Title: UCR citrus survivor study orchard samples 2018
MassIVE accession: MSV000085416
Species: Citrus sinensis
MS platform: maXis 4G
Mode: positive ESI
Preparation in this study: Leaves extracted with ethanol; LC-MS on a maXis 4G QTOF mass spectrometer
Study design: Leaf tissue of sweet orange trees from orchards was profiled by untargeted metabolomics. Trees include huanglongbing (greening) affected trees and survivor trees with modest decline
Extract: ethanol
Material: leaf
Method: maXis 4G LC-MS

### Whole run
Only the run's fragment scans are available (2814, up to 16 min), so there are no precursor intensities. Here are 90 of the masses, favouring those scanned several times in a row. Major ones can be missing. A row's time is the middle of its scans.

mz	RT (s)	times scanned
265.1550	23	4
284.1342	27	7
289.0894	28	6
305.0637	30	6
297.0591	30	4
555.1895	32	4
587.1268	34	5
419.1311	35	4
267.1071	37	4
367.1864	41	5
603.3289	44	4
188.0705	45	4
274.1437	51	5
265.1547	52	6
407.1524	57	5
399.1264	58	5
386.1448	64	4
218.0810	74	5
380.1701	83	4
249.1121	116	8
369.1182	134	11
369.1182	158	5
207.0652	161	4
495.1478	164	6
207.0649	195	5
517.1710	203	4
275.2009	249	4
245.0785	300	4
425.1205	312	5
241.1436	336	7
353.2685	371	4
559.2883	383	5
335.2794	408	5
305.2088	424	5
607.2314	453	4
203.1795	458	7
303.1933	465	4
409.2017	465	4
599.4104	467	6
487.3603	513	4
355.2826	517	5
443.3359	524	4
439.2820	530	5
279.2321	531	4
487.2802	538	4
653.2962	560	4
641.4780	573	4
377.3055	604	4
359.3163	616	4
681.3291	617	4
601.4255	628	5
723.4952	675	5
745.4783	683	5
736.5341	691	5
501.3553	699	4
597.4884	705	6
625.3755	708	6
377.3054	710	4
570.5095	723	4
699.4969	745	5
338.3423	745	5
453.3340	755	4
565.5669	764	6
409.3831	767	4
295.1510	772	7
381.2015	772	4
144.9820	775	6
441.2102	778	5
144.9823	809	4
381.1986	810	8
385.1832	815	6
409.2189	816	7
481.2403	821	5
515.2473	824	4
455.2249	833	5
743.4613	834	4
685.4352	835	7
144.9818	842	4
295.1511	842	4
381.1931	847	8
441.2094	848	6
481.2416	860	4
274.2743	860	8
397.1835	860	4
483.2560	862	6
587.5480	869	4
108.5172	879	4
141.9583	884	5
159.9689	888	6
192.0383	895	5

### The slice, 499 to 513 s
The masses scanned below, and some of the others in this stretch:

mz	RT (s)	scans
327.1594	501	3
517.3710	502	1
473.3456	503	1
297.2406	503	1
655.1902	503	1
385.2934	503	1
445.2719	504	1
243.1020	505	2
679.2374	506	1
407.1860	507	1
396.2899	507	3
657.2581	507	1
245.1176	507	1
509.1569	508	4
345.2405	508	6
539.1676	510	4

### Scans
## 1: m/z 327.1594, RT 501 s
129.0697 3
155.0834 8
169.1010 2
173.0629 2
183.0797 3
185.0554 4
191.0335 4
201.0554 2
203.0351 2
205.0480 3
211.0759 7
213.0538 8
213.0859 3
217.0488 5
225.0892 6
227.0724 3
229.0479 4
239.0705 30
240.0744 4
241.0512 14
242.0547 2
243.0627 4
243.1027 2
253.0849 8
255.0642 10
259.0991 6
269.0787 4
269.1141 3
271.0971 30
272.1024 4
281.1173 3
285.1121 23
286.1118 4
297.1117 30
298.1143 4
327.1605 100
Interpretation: Neutral losses: C3H6 to 285.1121, C4H8 to 271.0971. Ranked ion formulas (unconfirmed): C20H23O4+, score 0.84. Under C20H23O4+: fragment formulas: 297.1117 C18H17O4+, 285.1121 C17H17O4+, 281.1173 C18H17O3+, 271.0971 C16H15O4+, 255.0642 C15H11O4+, 253.0849 C16H13O3+, 239.0705 C15H11O3+, 217.0488 C12H9O4+, 213.0538 C13H9O3+, 211.0759 C14H11O2+, 191.0335 C10H7O4+, 183.0797 C13H11O+, 169.1010 C13H13+, 129.0697 C10H9+. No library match.

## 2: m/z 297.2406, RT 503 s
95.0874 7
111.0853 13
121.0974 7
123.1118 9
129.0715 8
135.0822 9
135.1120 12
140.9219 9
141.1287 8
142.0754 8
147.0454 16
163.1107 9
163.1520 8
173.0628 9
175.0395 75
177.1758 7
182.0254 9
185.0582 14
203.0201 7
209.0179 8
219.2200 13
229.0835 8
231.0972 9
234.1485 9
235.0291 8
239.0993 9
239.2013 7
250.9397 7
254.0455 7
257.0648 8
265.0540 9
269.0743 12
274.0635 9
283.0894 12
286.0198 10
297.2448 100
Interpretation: By mass alone: 121.0974 C4H13N2O2+. No formula scored well. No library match.

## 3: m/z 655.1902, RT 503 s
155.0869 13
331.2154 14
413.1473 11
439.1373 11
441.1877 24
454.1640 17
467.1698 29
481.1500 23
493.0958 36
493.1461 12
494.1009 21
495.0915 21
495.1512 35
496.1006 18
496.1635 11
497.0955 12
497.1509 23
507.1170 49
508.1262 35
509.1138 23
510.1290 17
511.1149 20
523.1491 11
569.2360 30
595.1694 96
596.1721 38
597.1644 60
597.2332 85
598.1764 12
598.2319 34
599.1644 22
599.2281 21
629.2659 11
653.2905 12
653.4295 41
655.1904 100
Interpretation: Neutral losses: C2H4O2 to 595.1694, C5H8O4 to 523.1491. No formula scored well. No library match.

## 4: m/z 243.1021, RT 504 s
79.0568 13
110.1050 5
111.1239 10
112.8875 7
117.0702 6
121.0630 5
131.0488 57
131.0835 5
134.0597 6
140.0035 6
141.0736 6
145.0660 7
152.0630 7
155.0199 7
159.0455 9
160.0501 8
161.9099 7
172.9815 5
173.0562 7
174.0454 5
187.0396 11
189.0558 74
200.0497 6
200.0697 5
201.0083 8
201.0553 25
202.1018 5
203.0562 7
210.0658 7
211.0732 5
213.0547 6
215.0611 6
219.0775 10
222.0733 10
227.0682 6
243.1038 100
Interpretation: Neutral losses: C3H6 to 201.0553, C4H8 to 187.0396. By mass alone: 117.0702 C9H9+. No formula scored well. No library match.

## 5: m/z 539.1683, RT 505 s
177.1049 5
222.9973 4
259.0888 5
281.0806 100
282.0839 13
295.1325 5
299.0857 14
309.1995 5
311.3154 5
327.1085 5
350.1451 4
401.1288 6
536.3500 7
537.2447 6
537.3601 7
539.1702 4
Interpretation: The ion is C30H28NaO8+.
Peak formulas, by exact mass:
  281.0806 = C17H13O4+
  295.1325 = C19H19O3+
  539.1702 = C30H28NaO8+ precursor

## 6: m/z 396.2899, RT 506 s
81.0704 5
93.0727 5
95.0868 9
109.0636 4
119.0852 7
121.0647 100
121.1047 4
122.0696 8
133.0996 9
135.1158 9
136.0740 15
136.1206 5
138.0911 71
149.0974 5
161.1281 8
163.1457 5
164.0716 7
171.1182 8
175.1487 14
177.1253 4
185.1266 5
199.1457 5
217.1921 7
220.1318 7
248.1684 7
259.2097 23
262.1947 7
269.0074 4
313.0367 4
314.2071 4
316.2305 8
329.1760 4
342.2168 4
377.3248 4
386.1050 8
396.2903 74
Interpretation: C26H38NO2+; most likely C26H37NO2 as [M+H]+. No structure assigned. This scan alone may not settle the call.
Peak formulas, by exact mass:
  81.0704 = C6H9+
  119.0852 = C9H11+
  121.0647 = C8H9O+
  135.1158 = C10H15+
  138.0911 = C8H12NO+
  175.1487 = C13H19+
  396.2903 = C26H38NO2+ precursor

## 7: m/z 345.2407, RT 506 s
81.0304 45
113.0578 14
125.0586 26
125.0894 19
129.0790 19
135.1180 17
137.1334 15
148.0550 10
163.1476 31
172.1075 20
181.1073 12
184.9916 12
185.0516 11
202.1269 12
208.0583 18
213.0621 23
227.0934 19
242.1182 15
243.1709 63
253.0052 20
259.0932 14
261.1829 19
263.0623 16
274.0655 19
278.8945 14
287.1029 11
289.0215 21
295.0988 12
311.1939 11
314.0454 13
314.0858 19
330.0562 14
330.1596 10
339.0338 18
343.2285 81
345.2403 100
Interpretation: Tentative composition C20H34NaO3+. This scan alone may not settle the call. Some main peaks are unassigned, so the spectrum may be mixed.

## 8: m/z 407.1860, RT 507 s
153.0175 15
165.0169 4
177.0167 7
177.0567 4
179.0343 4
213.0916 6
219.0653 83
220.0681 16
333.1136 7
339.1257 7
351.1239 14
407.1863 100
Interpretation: C25H27O5+; most likely C25H26O5 as [M+H]+. No structure assigned. This scan alone may not settle the call.
Peak formulas, by exact mass:
  153.0175 = C7H5O4+
  179.0343 = C9H7O4+
  219.0653 = C12H11O4+
  407.1863 = C25H27O5+ precursor
Chance of each structure for C25H26O5 [M+H]+:
  CC(C)=CCc1cccc(C2CC(=O)c3c(O)cc4c(c3O2)C=CC(C)(C)O4)c1O, p=22%
  COc1cc2c(c(O)c1C(=O)C=Cc1ccc(O)cc1)C=CC(C)(CC=C(C)C)O2, p=5%
  CC(C)=CCc1cc(C2CC(=O)c3c(cc4c(c3O)C=CC(C)(C)O4)O2)ccc1O, p=4%
  CC(C)=CCc1cc(C2CC(=O)c3c(O)cc4c(c3O2)C=CC(C)(C)O4)ccc1O, p=4%
  not listed, p=65%

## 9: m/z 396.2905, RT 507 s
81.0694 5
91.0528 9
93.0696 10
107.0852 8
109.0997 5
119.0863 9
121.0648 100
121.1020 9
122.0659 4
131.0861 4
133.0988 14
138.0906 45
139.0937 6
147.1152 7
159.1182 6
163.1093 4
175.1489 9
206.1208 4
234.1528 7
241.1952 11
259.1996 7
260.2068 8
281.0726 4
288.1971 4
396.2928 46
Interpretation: C26H38NO2+; most likely C26H37NO2 as [M+H]+. No structure assigned. This scan alone may not settle the call.
Peak formulas, by exact mass:
  81.0694 = C6H9+
  93.0696 = C7H9+
  107.0852 = C8H11+
  121.0648 = C8H9O+
  131.0861 = C10H11+
  138.0906 = C8H12NO+
  241.1952 = C18H25+
  396.2928 = C26H38NO2+ precursor

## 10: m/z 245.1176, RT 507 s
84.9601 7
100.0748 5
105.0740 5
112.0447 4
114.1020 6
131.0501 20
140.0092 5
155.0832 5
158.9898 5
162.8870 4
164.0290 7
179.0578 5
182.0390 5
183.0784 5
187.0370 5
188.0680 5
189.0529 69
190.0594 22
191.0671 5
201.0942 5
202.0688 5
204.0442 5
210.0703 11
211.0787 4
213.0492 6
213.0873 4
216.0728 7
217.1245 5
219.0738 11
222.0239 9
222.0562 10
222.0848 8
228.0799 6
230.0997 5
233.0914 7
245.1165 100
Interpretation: The ion is C15H17O3+.

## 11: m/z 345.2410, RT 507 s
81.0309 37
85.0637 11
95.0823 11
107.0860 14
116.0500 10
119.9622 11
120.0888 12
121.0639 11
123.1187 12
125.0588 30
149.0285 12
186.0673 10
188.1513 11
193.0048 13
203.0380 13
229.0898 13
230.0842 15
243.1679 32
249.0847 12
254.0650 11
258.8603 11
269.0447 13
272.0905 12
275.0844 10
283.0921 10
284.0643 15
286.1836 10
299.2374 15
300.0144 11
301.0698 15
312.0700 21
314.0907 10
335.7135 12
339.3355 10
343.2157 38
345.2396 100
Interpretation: Tentative composition C20H34NaO3+. This scan alone may not settle the call. Some main peaks are unassigned, so the spectrum may be mixed.

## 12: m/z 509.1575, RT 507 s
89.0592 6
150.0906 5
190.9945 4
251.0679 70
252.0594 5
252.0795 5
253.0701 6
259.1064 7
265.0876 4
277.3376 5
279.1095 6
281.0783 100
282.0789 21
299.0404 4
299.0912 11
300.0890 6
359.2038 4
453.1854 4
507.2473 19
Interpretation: Tentative composition C26H30KO8+. This scan alone may not settle the call.
Peak formulas, by exact mass:
  89.0592 = C4H9O2+
  190.9945 = C4H8KO6+
  251.0679 = C11H16KO4+
  253.0701 = C12H13O6+
  281.0783 = C12H18KO5+
  299.0912 = C17H15O5+

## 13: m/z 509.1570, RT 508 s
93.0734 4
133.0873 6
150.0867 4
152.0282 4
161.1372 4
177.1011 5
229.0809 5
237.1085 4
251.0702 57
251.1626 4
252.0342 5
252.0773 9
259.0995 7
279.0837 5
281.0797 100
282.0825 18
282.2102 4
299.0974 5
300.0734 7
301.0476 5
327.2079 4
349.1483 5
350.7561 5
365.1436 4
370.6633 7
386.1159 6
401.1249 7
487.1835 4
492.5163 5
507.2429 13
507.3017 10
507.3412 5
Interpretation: Tentative composition C26H30KO8+. This scan alone may not settle the call.
Peak formulas, by exact mass:
  251.0702 = C16H11O3+
  279.0837 = C9H20KO7+
  281.0797 = C17H13O4+
  301.0476 = C14H14KO5+

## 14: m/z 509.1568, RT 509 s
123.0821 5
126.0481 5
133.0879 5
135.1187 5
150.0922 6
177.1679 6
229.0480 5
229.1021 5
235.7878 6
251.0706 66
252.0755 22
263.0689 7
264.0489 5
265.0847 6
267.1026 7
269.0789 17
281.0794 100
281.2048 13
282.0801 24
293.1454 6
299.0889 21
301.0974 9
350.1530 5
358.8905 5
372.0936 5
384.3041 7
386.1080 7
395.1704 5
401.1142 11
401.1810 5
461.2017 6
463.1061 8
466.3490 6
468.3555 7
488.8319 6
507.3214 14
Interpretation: Tentative composition C26H30KO8+. This scan alone may not settle the call.
Peak formulas, by exact mass:
  251.0706 = C16H11O3+
  263.0689 = C17H11O3+
  265.0847 = C17H13O3+
  269.0789 = C11H18KO5+
  281.0794 = C17H13O4+
  299.0889 = C12H20KO6+
  301.0974 = C19H18KO+
  395.1704 = C20H27O8+
  401.1142 = C23H22KO4+

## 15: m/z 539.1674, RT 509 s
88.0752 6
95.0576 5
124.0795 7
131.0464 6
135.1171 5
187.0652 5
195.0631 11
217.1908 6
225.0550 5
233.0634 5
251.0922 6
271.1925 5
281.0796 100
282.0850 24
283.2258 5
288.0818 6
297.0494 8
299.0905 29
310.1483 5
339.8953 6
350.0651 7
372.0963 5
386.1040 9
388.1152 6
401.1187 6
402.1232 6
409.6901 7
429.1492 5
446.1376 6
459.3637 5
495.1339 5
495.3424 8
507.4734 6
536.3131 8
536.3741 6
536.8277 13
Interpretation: Tentative composition C30H28NaO8+.
Peak formulas, by exact mass:
  131.0464 = C7H8NaO+
  135.1171 = C10H15+
  195.0631 = C8H12NaO4+
  225.0550 = C14H9O3+
  233.0634 = C7H14NaO7+
  281.0796 = C17H13O4+
  299.0905 = C17H15O5+
  401.1187 = C19H22NaO8+

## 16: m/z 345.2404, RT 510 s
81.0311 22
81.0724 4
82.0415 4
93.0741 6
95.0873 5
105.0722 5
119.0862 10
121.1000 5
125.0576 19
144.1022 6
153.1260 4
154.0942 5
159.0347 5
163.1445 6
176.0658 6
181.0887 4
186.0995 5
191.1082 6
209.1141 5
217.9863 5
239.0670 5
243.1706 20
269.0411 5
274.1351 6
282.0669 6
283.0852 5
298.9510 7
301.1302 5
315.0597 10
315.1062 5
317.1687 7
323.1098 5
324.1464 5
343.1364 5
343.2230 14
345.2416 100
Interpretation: By mass alone: 144.1022 C7H14NO2+. No formula scored well. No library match.

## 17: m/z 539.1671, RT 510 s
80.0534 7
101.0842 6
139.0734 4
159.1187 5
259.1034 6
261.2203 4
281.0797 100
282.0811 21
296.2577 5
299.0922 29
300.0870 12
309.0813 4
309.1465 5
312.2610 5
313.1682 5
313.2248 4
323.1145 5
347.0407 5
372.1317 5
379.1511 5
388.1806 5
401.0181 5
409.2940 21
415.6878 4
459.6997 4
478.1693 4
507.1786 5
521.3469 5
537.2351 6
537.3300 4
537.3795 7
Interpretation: The ion is C30H28NaO8+.
Peak formulas, by exact mass:
  139.0734 = C6H12NaO2+
  281.0797 = C17H13O4+
  299.0922 = C17H15O5+
  309.1465 = C18H22NaO3+

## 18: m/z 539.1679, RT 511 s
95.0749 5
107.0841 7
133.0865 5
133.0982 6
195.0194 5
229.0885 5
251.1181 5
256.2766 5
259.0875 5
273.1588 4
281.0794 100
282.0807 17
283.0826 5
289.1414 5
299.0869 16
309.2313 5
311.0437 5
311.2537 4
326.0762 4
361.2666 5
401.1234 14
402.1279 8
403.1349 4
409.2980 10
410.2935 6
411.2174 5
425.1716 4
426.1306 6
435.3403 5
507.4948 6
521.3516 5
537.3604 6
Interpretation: The ion is C30H28NaO8+.
Peak formulas, by exact mass:
  281.0794 = C17H13O4+
  401.1234 = C21H21O8+
  425.1716 = C26H26NaO4+

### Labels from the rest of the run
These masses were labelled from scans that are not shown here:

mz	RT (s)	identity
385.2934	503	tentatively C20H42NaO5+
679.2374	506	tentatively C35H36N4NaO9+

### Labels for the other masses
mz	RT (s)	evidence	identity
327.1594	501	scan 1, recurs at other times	no label (perhaps background, or a peak's tail)
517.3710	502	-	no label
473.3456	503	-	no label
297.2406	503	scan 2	no label
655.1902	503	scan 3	no label
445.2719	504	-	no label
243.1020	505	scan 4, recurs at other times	no label (perhaps background, or a peak's tail)
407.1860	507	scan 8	probably C25H26O5 [M+H]+
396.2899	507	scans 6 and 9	probably C26H37NO2 [M+H]+
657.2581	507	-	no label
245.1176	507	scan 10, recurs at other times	probably C15H17O3+ (perhaps background, or a peak's tail)
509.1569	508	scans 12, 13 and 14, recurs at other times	tentatively C26H30KO8+ (perhaps background, or a peak's tail)
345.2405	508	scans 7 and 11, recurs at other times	tentatively C20H34NaO3+ (the spectrum may be mixed) (perhaps background, or a peak's tail)
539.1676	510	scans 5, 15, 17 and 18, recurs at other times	C30H28NaO8+ (perhaps background, or a peak's tail)